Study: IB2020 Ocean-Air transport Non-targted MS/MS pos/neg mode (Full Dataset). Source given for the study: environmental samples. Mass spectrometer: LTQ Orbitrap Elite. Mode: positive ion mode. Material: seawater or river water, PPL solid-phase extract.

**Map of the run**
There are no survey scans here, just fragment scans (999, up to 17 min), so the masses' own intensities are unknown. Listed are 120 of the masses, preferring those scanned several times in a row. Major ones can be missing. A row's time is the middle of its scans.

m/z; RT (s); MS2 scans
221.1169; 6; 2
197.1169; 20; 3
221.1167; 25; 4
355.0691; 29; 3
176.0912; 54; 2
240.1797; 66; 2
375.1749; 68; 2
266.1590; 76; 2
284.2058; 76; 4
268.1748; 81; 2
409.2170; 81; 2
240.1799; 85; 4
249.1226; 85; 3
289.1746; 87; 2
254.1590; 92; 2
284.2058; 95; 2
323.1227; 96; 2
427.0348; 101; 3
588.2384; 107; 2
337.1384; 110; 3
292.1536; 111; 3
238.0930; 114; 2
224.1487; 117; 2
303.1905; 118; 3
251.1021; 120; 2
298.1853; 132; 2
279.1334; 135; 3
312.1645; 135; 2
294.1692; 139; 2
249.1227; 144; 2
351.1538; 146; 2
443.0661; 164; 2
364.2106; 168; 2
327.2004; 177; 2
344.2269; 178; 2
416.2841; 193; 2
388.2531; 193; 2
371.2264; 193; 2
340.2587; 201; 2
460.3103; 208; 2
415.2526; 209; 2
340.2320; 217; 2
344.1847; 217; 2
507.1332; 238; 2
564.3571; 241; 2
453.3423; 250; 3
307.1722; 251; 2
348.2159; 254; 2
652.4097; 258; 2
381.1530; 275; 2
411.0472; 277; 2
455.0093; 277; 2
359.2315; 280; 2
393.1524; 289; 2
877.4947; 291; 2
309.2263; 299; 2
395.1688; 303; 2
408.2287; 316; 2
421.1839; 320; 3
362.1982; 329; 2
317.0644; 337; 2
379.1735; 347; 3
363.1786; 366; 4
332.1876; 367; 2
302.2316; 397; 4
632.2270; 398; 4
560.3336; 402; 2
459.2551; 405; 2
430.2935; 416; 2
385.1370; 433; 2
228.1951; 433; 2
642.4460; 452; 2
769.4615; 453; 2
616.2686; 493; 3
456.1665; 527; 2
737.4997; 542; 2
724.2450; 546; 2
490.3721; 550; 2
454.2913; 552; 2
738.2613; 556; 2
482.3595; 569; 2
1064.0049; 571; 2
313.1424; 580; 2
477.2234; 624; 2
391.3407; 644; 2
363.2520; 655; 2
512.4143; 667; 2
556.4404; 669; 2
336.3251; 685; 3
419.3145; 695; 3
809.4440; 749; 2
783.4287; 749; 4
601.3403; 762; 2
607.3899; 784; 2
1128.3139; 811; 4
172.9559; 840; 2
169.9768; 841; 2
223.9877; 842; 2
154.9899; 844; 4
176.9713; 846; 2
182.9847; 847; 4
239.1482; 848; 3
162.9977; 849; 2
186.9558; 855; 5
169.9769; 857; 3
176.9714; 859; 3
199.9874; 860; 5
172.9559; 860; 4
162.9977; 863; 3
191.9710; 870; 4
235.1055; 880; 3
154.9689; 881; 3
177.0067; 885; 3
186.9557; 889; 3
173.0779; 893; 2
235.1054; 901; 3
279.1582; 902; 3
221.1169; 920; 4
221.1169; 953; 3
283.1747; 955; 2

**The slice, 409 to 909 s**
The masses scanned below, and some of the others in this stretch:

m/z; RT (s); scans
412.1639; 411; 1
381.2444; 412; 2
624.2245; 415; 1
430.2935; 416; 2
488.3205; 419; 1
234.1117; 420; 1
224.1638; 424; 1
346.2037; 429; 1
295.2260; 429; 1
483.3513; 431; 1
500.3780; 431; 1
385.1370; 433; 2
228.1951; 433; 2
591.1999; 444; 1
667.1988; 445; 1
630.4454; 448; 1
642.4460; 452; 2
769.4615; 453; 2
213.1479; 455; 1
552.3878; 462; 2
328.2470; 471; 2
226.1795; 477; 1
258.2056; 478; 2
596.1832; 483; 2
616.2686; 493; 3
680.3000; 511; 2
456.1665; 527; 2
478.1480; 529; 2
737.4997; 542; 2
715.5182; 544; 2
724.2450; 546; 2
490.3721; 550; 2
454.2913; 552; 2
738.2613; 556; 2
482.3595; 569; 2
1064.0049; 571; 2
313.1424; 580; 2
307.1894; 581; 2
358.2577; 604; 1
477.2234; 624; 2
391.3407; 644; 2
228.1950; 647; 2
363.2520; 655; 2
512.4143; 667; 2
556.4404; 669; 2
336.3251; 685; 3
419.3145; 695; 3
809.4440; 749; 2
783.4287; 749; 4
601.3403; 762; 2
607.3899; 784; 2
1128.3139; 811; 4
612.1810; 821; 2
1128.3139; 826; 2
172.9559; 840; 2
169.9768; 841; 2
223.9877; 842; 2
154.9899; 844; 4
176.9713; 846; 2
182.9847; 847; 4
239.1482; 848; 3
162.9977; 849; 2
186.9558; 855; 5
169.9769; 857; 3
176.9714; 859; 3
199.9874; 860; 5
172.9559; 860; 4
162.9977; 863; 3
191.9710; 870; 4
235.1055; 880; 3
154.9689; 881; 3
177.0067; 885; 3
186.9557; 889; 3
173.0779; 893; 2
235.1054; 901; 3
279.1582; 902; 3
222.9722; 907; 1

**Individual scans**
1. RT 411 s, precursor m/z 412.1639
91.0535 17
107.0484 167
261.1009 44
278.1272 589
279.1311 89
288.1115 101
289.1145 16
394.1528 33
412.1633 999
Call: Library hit: Coelenteramide; C25H21N3O3; [M+H]+; OC(Cc1ccc(O)cc1)=Nc1ncc(-c2ccc(O)cc2)nc1Cc1ccccc1. Isomers are not excluded.
Annotated peaks:
m/z 91.0535 C7H7+ benzyl/tropylium
m/z 107.0484 C7H7O+ hydroxybenzyl
m/z 261.1009 C17H13N2O+
m/z 278.1272 C17H16N3O+
m/z 288.1115 C18H14N3O+
m/z 394.1528 C25H20N3O2+ (loss of H2O)
m/z 412.1633 C25H22N3O3+ (precursor)

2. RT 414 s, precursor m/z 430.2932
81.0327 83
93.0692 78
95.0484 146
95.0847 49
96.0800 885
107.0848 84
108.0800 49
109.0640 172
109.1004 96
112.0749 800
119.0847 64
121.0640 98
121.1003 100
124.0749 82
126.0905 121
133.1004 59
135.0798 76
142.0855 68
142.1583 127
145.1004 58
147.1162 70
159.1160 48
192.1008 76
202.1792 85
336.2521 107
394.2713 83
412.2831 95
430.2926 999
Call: Ion formula C26H40NO4+; adduct and structure open. Confidence 1.00.
Annotated peaks:
m/z 81.0327 C5H5O+
m/z 93.0692 C7H9+
m/z 95.0484 C6H7O+
m/z 95.0847 C7H11+
m/z 96.0800 C6H10N+
m/z 107.0848 C8H11+
m/z 108.0800 C7H10N+
m/z 109.0640 C7H9O+
m/z 109.1004 C8H13+
m/z 112.0749 C6H10NO+
m/z 119.0847 C9H11+
m/z 121.0640 C8H9O+
m/z 121.1003 C9H13+
m/z 124.0749 C7H10NO+
m/z 126.0905 C7H12NO+
m/z 133.1004 C10H13+
m/z 135.0798 C9H11O+
m/z 142.0855 C7H12NO2+
m/z 142.1583 C9H20N+
m/z 145.1004 C11H13+
m/z 147.1162 C11H15+
m/z 159.1160 C12H15+
m/z 192.1008 C11H14NO2+
m/z 202.1792 C11H24NO2+
m/z 394.2713 C26H36NO2+ (loss of 2 H2O)
m/z 430.2926 C26H40NO4+ (precursor)

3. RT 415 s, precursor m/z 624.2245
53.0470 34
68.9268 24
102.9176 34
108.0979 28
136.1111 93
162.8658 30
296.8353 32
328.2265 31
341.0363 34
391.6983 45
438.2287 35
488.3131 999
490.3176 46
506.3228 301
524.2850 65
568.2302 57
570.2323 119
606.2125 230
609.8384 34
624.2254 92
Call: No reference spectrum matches. No confident formula. Precursor loses H2O to 606.2125. Fragments with one fitting formula: 136.1111 C9H14N+.

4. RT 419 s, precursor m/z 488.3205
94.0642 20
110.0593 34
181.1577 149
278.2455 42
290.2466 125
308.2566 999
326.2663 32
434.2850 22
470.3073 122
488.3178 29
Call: Tentatively the lipid HexCer 19:2;O2 (C25H45NO8, [M+H]+). Confidence 0.58.
Annotated peaks:
m/z 181.1577 C12H21O+
m/z 278.2455 C18H32NO+
m/z 290.2466 C19H32NO+
m/z 308.2566 C19H34NO2+
m/z 470.3073 C25H44NO7+ (loss of H2O)
m/z 488.3178 C25H46NO8+ (precursor)

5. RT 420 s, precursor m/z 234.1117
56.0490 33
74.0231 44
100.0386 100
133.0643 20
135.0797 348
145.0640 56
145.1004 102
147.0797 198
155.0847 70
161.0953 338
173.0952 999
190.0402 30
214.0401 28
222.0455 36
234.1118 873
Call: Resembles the [M+H]+ spectrum of Metaxalone (Cc1cc(C)cc(OCC2CNC(=O)O2)c1, m/z 222.1125); the precursor differs by +C. So [M+H]+ of C13H15NO3. The scaffold is a hypothesis.
Annotated peaks:
m/z 56.0490 C3H6N+
m/z 74.0231 C2H4NO2+
m/z 100.0386 C4H6NO2+
m/z 135.0797 C9H11O+ (loss of C4H5NO2)
m/z 145.0640 C10H9O+ (loss of C3H7NO2)
m/z 145.1004 C11H13+ (loss of C2H3NO3)
m/z 147.0797 C10H11O+ (loss of C3H5NO2)
m/z 155.0847 C12H11+ (loss of CH5NO3)
m/z 161.0953 C11H13O+ (loss of C2H3NO2)
m/z 173.0952 C12H13O+ (loss of CH3NO2)
m/z 234.1118 C13H16NO3+ (precursor)

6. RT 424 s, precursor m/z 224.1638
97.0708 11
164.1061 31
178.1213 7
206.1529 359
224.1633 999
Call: Ion C13H22NO2+, likely [M+H]+ of C13H21NO2; structure open. Confidence 0.86.
Annotated peaks:
m/z 164.1061 C10H14NO+ (loss of C3H8O)
m/z 206.1529 C13H20NO+ (loss of H2O)
m/z 224.1633 C13H22NO2+ (precursor)

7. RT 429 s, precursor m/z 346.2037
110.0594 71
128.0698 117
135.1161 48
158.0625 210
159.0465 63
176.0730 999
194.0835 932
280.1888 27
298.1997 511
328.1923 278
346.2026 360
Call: Tentative composition C17H32NO4S+. Confidence 0.87.
Annotated peaks:
m/z 110.0594 C6H8NO+
m/z 128.0698 C6H10NO2+
m/z 135.1161 C10H15+
m/z 158.0625 C7H12NOS+
m/z 159.0465 C7H11O2S+
m/z 176.0730 C7H14NO2S+
m/z 194.0835 C7H16NO3S+
m/z 298.1997 C16H28NO4+ (loss of CH4S)
m/z 328.1923 C17H30NO3S+ (loss of H2O)
m/z 346.2026 C17H32NO4S+ (precursor)

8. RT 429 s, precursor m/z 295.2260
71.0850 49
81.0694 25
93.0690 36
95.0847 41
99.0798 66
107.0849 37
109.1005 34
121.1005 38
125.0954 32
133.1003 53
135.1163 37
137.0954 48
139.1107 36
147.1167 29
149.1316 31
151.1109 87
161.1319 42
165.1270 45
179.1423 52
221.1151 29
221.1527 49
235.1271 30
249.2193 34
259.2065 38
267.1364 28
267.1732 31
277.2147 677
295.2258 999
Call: Ion C18H31O3+, likely [M+H]+ of C18H30O3; structure open. Confidence 0.85.
Annotated peaks:
m/z 71.0850 C5H11+
m/z 93.0690 C7H9+
m/z 95.0847 C7H11+
m/z 99.0798 C6H11O+
m/z 107.0849 C8H11+
m/z 109.1005 C8H13+
m/z 121.1005 C9H13+
m/z 125.0954 C8H13O+
m/z 133.1003 C10H13+
m/z 135.1163 C10H15+
m/z 137.0954 C9H13O+
m/z 139.1107 C9H15O+
m/z 147.1167 C11H15+
m/z 149.1316 C11H17+
m/z 151.1109 C10H15O+
m/z 161.1319 C12H17+
m/z 165.1270 C11H17O+
m/z 179.1423 C12H19O+
m/z 221.1527 C14H21O2+ (loss of C4H10O)
m/z 249.2193 C17H29O+ (loss of CH2O2)
m/z 277.2147 C18H29O2+ (loss of H2O)
m/z 295.2258 C18H31O3+ (precursor)

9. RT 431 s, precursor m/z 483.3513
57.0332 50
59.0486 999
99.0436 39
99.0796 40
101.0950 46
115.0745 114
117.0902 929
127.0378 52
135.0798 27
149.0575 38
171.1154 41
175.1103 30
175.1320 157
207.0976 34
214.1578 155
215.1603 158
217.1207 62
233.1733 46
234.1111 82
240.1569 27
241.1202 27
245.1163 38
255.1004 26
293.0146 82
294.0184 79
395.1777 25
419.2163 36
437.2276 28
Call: [M+H]+ of C24H50O9. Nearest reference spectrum PPG (8), C(OC(C)COC(C)COC(C)COC(C)COC(C)COC(C)CO)C(C)OCC(C)O; the fit is partial, so an isomer is as likely.
Annotated peaks:
m/z 57.0332 C3H5O+
m/z 59.0486 C3H7O+
m/z 99.0796 C6H11O+
m/z 101.0950 C6H13O+
m/z 115.0745 C6H11O2+
m/z 117.0902 C6H13O2+
m/z 175.1320 C9H19O3+
m/z 233.1733 C12H25O4+

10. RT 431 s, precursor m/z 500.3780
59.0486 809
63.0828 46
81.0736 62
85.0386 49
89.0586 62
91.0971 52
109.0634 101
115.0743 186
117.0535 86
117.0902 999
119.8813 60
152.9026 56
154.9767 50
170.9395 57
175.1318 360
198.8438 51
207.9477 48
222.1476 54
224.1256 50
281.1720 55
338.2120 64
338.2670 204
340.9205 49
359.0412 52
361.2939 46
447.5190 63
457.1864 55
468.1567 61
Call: Elutes with scan 9, and the two masses fit one molecule, C24H50O9, as [M+H]+ there and [M+NH4]+ here. Likely PPG (8), CC(O)COC(C)COC(C)COC(C)COC(C)COC(C)COC(C)COC(C)CO (C24H50O9, [M+NH4]+). Confidence 0.82.
Annotated peaks:
m/z 59.0486 C3H7O+
m/z 89.0586 C4H9O2+
m/z 109.0634 C7H9O+
m/z 115.0743 C6H11O2+
m/z 117.0535 C5H9O3+
m/z 117.0902 C6H13O2+
m/z 175.1318 C9H19O3+
m/z 222.1476 C13H20NO2+
m/z 224.1256 C12H18NO3+
Possible structures for C24H50O9 [M+NH4]+ (probability):
PPG (8), CC(O)COC(C)COC(C)COC(C)COC(C)COC(C)COC(C)COC(C)CO, p=0.82
other, p=0.18

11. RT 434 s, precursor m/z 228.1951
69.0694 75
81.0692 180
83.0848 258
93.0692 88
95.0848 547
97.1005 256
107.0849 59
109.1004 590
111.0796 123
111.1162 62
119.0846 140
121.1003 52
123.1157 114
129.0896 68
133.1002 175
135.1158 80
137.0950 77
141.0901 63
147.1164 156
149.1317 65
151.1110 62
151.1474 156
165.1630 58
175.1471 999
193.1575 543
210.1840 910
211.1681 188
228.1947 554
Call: Ion formula C13H26NO2+; adduct and structure open. Confidence 1.00.
Annotated peaks:
m/z 69.0694 C5H9+
m/z 81.0692 C6H9+
m/z 83.0848 C6H11+
m/z 93.0692 C7H9+
m/z 95.0848 C7H11+
m/z 97.1005 C7H13+
m/z 107.0849 C8H11+
m/z 109.1004 C8H13+
m/z 111.0796 C7H11O+
m/z 111.1162 C8H15+
m/z 119.0846 C9H11+
m/z 121.1003 C9H13+
m/z 123.1157 C9H15+
m/z 129.0896 C7H13O2+ (loss of C6H13N)
m/z 133.1002 C10H13+
m/z 135.1158 C10H15+
m/z 141.0901 C8H13O2+ (loss of C5H13N)
m/z 147.1164 C11H15+
m/z 149.1317 C11H17+
m/z 151.1110 C10H15O+
m/z 151.1474 C11H19+ (loss of C2H7NO2)
m/z 165.1630 C12H21+ (loss of CH5NO2)
m/z 175.1471 C13H19+ (loss of 2 H2O + NH3)
m/z 193.1575 C13H21O+ (loss of H2O + NH3)
m/z 210.1840 C13H24NO+ (loss of H2O)
m/z 211.1681 C13H23O2+ (loss of NH3)
m/z 228.1947 C13H26NO2+ (precursor)

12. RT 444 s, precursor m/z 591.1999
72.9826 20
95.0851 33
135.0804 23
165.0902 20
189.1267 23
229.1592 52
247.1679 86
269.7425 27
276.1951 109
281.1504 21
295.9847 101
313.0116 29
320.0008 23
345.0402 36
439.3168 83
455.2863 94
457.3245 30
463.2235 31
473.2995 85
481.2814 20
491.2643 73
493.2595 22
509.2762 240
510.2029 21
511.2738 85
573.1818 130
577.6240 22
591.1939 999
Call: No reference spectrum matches. No confident formula. Fragments with one fitting formula: 165.0902 C10H13O2+, 95.0851 C7H11+.

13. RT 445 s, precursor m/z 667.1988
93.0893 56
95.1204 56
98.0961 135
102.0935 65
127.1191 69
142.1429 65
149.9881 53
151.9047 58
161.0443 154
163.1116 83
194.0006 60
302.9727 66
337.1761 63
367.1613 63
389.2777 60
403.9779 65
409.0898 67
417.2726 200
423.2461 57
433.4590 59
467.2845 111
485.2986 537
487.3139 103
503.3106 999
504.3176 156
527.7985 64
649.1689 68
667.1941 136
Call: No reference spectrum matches. No confident formula. Fragments with one fitting formula: 161.0443 C7H5N4O+, 98.0961 C6H12N+.

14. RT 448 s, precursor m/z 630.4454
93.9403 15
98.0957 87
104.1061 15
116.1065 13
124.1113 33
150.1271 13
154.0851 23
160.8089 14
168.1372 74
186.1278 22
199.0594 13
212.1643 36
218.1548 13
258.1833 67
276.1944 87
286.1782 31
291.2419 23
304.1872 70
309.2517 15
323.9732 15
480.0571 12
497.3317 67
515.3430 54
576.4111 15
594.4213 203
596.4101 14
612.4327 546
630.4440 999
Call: Ion formula C36H60N3O6+; adduct and structure open. Confidence 0.93.
Annotated peaks:
m/z 98.0957 C6H12N+
m/z 124.1113 C8H14N+
m/z 154.0851 C8H12NO2+
m/z 168.1372 C10H18NO+
m/z 258.1833 C17H24NO+
m/z 276.1944 C17H26NO2+
m/z 286.1782 C18H24NO2+
m/z 291.2419 C18H31N2O+
m/z 515.3430 C30H47N2O5+
m/z 594.4213 C36H56N3O4+ (loss of 2 H2O)
m/z 612.4327 C36H58N3O5+ (loss of H2O)
m/z 630.4440 C36H60N3O6+ (precursor)

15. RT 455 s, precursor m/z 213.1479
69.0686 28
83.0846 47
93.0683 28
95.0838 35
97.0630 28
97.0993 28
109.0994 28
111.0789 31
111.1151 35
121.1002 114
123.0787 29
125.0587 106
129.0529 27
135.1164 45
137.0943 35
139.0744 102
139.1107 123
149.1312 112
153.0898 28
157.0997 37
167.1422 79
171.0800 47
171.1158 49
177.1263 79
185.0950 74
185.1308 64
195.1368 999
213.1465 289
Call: Ion C12H21O3+, likely [M+H]+ of C12H20O3; structure open. Confidence 0.92.
Annotated peaks:
m/z 83.0846 C6H11+
m/z 121.1002 C9H13+ (loss of C3H8O3)
m/z 125.0587 C7H9O2+ (loss of C5H12O)
m/z 135.1164 C10H15+ (loss of C2H6O3)
m/z 139.0744 C8H11O2+ (loss of C4H10O)
m/z 139.1107 C9H15O+ (loss of C3H6O2)
m/z 149.1312 C11H17+ (loss of CH2O2 + H2O)
m/z 167.1422 C11H19O+ (loss of CH2O2)
m/z 177.1263 C12H17O+ (loss of 2 H2O)
m/z 195.1368 C12H19O2+ (loss of H2O)
m/z 213.1465 C12H21O3+ (precursor)

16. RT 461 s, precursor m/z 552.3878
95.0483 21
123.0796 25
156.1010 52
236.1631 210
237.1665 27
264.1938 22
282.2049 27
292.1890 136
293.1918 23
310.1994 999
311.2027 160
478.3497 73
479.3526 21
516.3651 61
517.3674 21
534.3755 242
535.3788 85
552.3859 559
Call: Tentative composition C31H54NO7+. Confidence 0.84.
Annotated peaks:
m/z 156.1010 C8H14NO2+
m/z 236.1631 C14H22NO2+
m/z 292.1890 C17H26NO3+
m/z 310.1994 C17H28NO4+
m/z 478.3497 C28H48NO5+ (loss of C3H6O2)
m/z 516.3651 C31H50NO5+ (loss of 2 H2O)
m/z 534.3755 C31H52NO6+ (loss of H2O)
m/z 552.3859 C31H54NO7+ (precursor)

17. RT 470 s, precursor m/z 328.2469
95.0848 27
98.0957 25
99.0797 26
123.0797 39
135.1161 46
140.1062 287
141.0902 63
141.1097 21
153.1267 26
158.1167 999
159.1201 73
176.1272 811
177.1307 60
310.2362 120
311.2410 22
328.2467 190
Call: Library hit: CC(C)CC1NC(=O)CCCCCCCC(C)OC(=O)CC1O; C18H33NO4; [M+H]+. Regioisomers cannot be ruled out by MS2.
Annotated peaks:
m/z 123.0797 C8H11O+
m/z 135.1161 C10H15+
m/z 140.1062 C8H14NO+
m/z 158.1167 C8H16NO2+
m/z 176.1272 C8H18NO3+
m/z 310.2362 C18H32NO3+ (loss of H2O)
m/z 328.2467 C18H34NO4+ (precursor)

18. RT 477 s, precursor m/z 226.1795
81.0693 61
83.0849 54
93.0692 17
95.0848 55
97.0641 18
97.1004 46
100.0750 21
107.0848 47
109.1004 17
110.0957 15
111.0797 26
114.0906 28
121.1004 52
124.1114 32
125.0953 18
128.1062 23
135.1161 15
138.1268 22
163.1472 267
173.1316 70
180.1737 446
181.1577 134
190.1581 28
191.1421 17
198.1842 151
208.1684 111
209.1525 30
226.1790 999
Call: Ion formula C13H24NO2+; adduct and structure open. Confidence 1.00.
Annotated peaks:
m/z 81.0693 C6H9+
m/z 83.0849 C6H11+
m/z 95.0848 C7H11+
m/z 97.0641 C6H9O+
m/z 97.1004 C7H13+
m/z 100.0750 C5H10NO+
m/z 107.0848 C8H11+
m/z 111.0797 C7H11O+
m/z 114.0906 C6H12NO+
m/z 121.1004 C9H13+
m/z 124.1114 C8H14N+
m/z 128.1062 C7H14NO+ (loss of C6H10O)
m/z 138.1268 C9H16N+ (loss of C4H8O2)
m/z 163.1472 C12H19+ (loss of CH5NO2)
m/z 173.1316 C13H17+ (loss of 2 H2O + NH3)
m/z 180.1737 C12H22N+ (loss of CH2O2)
m/z 181.1577 C12H21O+ (loss of CH3NO)
m/z 190.1581 C13H20N+ (loss of 2 H2O)
m/z 198.1842 C12H24NO+ (loss of CO)
m/z 208.1684 C13H22NO+ (loss of H2O)
m/z 209.1525 C13H21O2+ (loss of NH3)
m/z 226.1790 C13H24NO2+ (precursor)

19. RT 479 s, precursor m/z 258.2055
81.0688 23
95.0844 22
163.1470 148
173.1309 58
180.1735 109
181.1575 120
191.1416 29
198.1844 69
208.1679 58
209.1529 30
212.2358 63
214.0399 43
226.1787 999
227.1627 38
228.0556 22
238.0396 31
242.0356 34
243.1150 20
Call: Ion C14H28NO3+, likely [M+H]+ of C14H27NO3; structure open. Confidence 0.96.
Annotated peaks:
m/z 163.1470 C12H19+
m/z 173.1309 C13H17+
m/z 180.1735 C12H22N+ (loss of C2H6O3)
m/z 181.1575 C12H21O+ (loss of C2H7NO2)
m/z 198.1844 C12H24NO+ (loss of C2H4O2)
m/z 208.1679 C13H22NO+
m/z 226.1787 C13H24NO2+ (loss of CH4O)
Possible structures for C14H27NO3 [M+H]+ (probability):
COC(=O)CCCCCCCCCCCC(N)=O (in silico), p=0.09
14-amino-14-oxotetradecanoic acid, NC(=O)CCCCCCCCCCCCC(=O)O (in silico), p=0.03
other, p=0.88

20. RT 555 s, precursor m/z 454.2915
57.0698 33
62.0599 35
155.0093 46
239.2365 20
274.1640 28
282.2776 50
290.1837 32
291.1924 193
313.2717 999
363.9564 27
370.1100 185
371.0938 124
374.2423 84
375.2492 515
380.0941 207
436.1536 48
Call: Lipid: LPE 16:0 (C21H44NO7P, [M+H]+). Branching and the place of the chain on the backbone are not determined.
Annotated peaks:
m/z 155.0093 C3H8O5P+
m/z 282.2776 C18H36NO+
m/z 313.2717 C19H37O3+
m/z 374.2423 C19H37NO4P+

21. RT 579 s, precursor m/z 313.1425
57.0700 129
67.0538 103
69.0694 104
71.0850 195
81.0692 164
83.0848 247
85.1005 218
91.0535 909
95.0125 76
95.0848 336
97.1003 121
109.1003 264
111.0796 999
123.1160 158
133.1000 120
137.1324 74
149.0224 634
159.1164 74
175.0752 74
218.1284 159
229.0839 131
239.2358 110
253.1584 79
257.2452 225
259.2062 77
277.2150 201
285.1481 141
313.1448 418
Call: Ion formula C19H21O4+; adduct and structure open. Confidence 1.00.
Annotated peaks:
m/z 57.0700 C4H9+
m/z 67.0538 C5H7+
m/z 69.0694 C5H9+
m/z 71.0850 C5H11+
m/z 81.0692 C6H9+
m/z 83.0848 C6H11+
m/z 85.1005 C6H13+
m/z 91.0535 C7H7+
m/z 95.0125 C5H3O2+
m/z 95.0848 C7H11+
m/z 97.1003 C7H13+
m/z 109.1003 C8H13+
m/z 111.0796 C7H11O+
m/z 123.1160 C9H15+
m/z 133.1000 C10H13+
m/z 149.0224 C8H5O3+
m/z 159.1164 C12H15+
m/z 218.1284 C14H18O2+•
m/z 229.0839 C14H13O3+ (loss of C5H8O)
m/z 313.1448 C19H21O4+ (precursor)
Possible structures for C19H20O4 [M+H]+ (probability):
Benzyl butyl phthalate, CCCCOC(=O)c1ccccc1C(=O)OCc1ccccc1, p=0.17
bis(4-methoxyphenyl)methyl 2-methylprop-2-enoate, C=C(C)C(=O)OC(c1ccc(OC)cc1)c1ccc(OC)cc1, p=0.05
other, p=0.78

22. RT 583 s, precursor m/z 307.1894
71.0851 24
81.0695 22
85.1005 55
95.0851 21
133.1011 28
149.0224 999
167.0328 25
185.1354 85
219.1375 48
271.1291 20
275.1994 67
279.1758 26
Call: Ion C18H27O4+, likely [M+H]+ of C18H26O4; structure open. Confidence 0.94. Likely class: Benzene and substituted derivatives.
Annotated peaks:
m/z 85.1005 C6H13+
m/z 149.0224 C8H5O3+

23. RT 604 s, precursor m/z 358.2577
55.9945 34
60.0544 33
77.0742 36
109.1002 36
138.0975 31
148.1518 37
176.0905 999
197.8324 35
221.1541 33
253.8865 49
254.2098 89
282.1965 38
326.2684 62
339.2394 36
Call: Tentative composition C19H36NO5+. Confidence 0.75.
Annotated peaks:
m/z 176.0905 C7H14NO4+
m/z 254.2098 C15H28NO2+

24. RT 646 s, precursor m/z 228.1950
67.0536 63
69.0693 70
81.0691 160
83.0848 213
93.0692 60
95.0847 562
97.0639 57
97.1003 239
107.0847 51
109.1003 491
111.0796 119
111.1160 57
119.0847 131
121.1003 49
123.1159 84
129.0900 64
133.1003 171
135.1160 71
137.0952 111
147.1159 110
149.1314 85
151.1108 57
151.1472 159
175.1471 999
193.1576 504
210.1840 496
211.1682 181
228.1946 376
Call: Ion formula C13H26NO2+; adduct and structure open. Confidence 1.00. Likely class: Fatty Acyls.
Annotated peaks:
m/z 67.0536 C5H7+
m/z 69.0693 C5H9+
m/z 81.0691 C6H9+
m/z 83.0848 C6H11+
m/z 93.0692 C7H9+
m/z 95.0847 C7H11+
m/z 97.0639 C6H9O+
m/z 97.1003 C7H13+
m/z 107.0847 C8H11+
m/z 109.1003 C8H13+
m/z 111.0796 C7H11O+
m/z 111.1160 C8H15+
m/z 119.0847 C9H11+
m/z 121.1003 C9H13+
m/z 123.1159 C9H15+
m/z 129.0900 C7H13O2+ (loss of C6H13N)
m/z 133.1003 C10H13+
m/z 135.1160 C10H15+
m/z 147.1159 C11H15+
m/z 149.1314 C11H17+
m/z 151.1108 C10H15O+
m/z 151.1472 C11H19+ (loss of C2H7NO2)
m/z 175.1471 C13H19+ (loss of 2 H2O + NH3)
m/z 193.1576 C13H21O+ (loss of H2O + NH3)
m/z 210.1840 C13H24NO+ (loss of H2O)
m/z 211.1682 C13H23O2+ (loss of NH3)
m/z 228.1946 C13H26NO2+ (precursor)

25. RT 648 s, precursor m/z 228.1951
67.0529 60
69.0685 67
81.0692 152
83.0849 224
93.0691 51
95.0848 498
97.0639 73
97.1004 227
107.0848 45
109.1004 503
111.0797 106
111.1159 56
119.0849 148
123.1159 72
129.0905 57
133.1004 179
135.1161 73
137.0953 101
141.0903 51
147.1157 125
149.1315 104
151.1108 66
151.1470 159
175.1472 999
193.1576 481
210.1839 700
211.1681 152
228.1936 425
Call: Ion formula C13H26NO2+; adduct and structure open. Confidence 1.00.
Annotated peaks:
m/z 67.0529 C5H7+
m/z 69.0685 C5H9+
m/z 81.0692 C6H9+
m/z 83.0849 C6H11+
m/z 93.0691 C7H9+
m/z 95.0848 C7H11+
m/z 97.0639 C6H9O+
m/z 97.1004 C7H13+
m/z 107.0848 C8H11+
m/z 109.1004 C8H13+
m/z 111.0797 C7H11O+
m/z 111.1159 C8H15+
m/z 119.0849 C9H11+
m/z 123.1159 C9H15+
m/z 129.0905 C7H13O2+ (loss of C6H13N)
m/z 133.1004 C10H13+
m/z 135.1161 C10H15+
m/z 141.0903 C8H13O2+ (loss of C5H13N)
m/z 147.1157 C11H15+
m/z 149.1315 C11H17+
m/z 151.1108 C10H15O+
m/z 151.1470 C11H19+ (loss of C2H7NO2)
m/z 175.1472 C13H19+ (loss of 2 H2O + NH3)
m/z 193.1576 C13H21O+ (loss of H2O + NH3)
m/z 210.1839 C13H24NO+ (loss of H2O)
m/z 211.1681 C13H23O2+ (loss of NH3)
m/z 228.1936 C13H26NO2+ (precursor)

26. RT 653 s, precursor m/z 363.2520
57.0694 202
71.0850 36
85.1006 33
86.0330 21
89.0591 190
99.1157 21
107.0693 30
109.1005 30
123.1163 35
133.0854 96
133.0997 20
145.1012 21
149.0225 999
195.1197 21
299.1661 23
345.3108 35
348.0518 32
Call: Ion C22H35O4+, likely [M+H]+ of C22H34O4; structure open. Confidence 0.94.
Annotated peaks:
m/z 57.0694 C4H9+
m/z 149.0225 C8H5O3+
Possible structures for C22H34O4 [M+H]+ (probability):
Diisoheptyl phthalate, CC(C)CCCCOC(=O)c1ccccc1C(=O)OCCCCC(C)C, p=0.20
Diheptyl phthalate, CCCCCCCOC(=O)c1ccccc1C(=O)OCCCCCCC, p=0.20
bis(2,4-dimethylpentan-3-yl) benzene-1,2-dicarboxylate, CC(C)C(OC(=O)c1ccccc1C(=O)OC(C(C)C)C(C)C)C(C)C, p=0.05
other, p=0.55

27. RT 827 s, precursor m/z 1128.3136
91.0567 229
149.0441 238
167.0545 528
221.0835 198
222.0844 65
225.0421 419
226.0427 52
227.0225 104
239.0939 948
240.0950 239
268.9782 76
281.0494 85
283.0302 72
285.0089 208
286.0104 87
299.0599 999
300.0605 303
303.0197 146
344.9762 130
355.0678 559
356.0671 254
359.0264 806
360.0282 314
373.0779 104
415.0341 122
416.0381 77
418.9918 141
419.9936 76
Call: Reads as siloxane background ion. Confidence 0.95.

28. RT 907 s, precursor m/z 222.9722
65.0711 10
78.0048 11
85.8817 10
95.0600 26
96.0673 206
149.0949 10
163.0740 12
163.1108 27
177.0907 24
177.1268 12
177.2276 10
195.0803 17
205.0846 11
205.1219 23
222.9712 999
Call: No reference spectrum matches. No confident formula.

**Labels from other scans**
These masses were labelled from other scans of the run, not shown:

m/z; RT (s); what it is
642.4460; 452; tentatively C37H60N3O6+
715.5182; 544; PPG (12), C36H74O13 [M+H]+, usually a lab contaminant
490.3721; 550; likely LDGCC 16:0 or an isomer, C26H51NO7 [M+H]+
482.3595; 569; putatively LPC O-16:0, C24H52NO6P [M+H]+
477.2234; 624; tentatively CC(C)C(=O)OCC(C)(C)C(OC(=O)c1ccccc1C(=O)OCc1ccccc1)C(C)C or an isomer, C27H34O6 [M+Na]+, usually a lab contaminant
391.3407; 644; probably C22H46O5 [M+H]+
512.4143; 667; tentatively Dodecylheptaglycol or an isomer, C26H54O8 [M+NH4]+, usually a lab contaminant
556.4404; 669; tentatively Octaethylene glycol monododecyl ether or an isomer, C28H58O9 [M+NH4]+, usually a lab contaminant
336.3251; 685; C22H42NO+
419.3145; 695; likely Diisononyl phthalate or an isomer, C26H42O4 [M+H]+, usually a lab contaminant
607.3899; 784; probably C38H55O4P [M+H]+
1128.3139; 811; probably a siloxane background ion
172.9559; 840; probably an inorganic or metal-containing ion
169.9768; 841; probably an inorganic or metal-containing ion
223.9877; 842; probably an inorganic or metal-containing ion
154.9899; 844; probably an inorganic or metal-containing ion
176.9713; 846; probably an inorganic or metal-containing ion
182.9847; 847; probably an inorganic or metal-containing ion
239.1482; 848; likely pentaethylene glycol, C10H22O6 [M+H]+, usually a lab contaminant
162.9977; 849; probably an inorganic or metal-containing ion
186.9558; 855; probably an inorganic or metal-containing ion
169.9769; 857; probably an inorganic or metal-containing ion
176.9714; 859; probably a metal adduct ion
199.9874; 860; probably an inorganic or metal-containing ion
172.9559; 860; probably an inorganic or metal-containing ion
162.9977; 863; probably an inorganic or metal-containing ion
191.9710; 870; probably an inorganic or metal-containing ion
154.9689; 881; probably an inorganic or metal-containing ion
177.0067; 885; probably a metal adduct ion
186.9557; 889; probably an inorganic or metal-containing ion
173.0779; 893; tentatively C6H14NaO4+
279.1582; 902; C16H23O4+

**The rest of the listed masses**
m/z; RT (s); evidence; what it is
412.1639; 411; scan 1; putatively Coelenteramide, C25H21N3O3 [M+H]+
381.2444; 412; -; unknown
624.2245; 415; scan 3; unknown
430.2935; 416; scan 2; C26H40NO4+
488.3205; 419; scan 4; tentatively HexCer 19:2;O2, C25H45NO8 [M+H]+
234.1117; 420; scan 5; probably C13H15NO3 [M+H]+
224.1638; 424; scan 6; probably C13H21NO2 [M+H]+
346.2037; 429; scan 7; tentatively C17H32NO4S+
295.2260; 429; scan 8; probably C18H30O3 [M+H]+
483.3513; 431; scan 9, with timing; probably [M+H]+ of the molecule that gives 500.3780 (likely PPG (8)), usually a lab contaminant
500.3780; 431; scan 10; likely PPG (8), C24H50O9 [M+NH4]+, usually a lab contaminant
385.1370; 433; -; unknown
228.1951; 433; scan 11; C13H26NO2+
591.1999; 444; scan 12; unknown
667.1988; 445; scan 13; unknown
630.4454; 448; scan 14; C36H60N3O6+
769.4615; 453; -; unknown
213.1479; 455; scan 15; probably C12H20O3 [M+H]+
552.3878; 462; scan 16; tentatively C31H54NO7+
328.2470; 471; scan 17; putatively CC(C)CC1NC(=O)CCCCCCCC(C)OC(=O)CC1O, C18H33NO4 [M+H]+
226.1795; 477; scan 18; C13H24NO2+
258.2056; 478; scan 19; probably C14H27NO3 [M+H]+
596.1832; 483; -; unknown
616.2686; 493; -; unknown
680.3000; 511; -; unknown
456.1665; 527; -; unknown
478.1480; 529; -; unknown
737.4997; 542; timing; probably [M+Na]+ of the molecule that gives 715.5182 (PPG (12)), usually a lab contaminant
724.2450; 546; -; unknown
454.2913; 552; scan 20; LPE 16:0, C21H44NO7P [M+H]+
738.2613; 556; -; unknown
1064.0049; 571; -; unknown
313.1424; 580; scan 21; C19H21O4+
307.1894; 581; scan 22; probably C18H26O4 [M+H]+
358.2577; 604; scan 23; tentatively C19H36NO5+
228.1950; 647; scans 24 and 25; C13H26NO2+
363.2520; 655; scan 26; probably C22H34O4 [M+H]+
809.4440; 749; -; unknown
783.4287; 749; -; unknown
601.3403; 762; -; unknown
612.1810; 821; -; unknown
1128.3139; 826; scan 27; probably a siloxane background ion
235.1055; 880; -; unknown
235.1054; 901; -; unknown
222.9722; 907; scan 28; unknown

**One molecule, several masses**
- At 431 s, 2 masses probably come from one molecule, likely PPG (8) (C24H50O9), usually a lab contaminant: 500.3780 [M+NH4]+ and 483.3513 [M+H]+.
- At 544 s, 2 masses probably come from one molecule, PPG (12) (C36H74O13), usually a lab contaminant: 715.5182 [M+H]+ and 737.4997 [M+Na]+.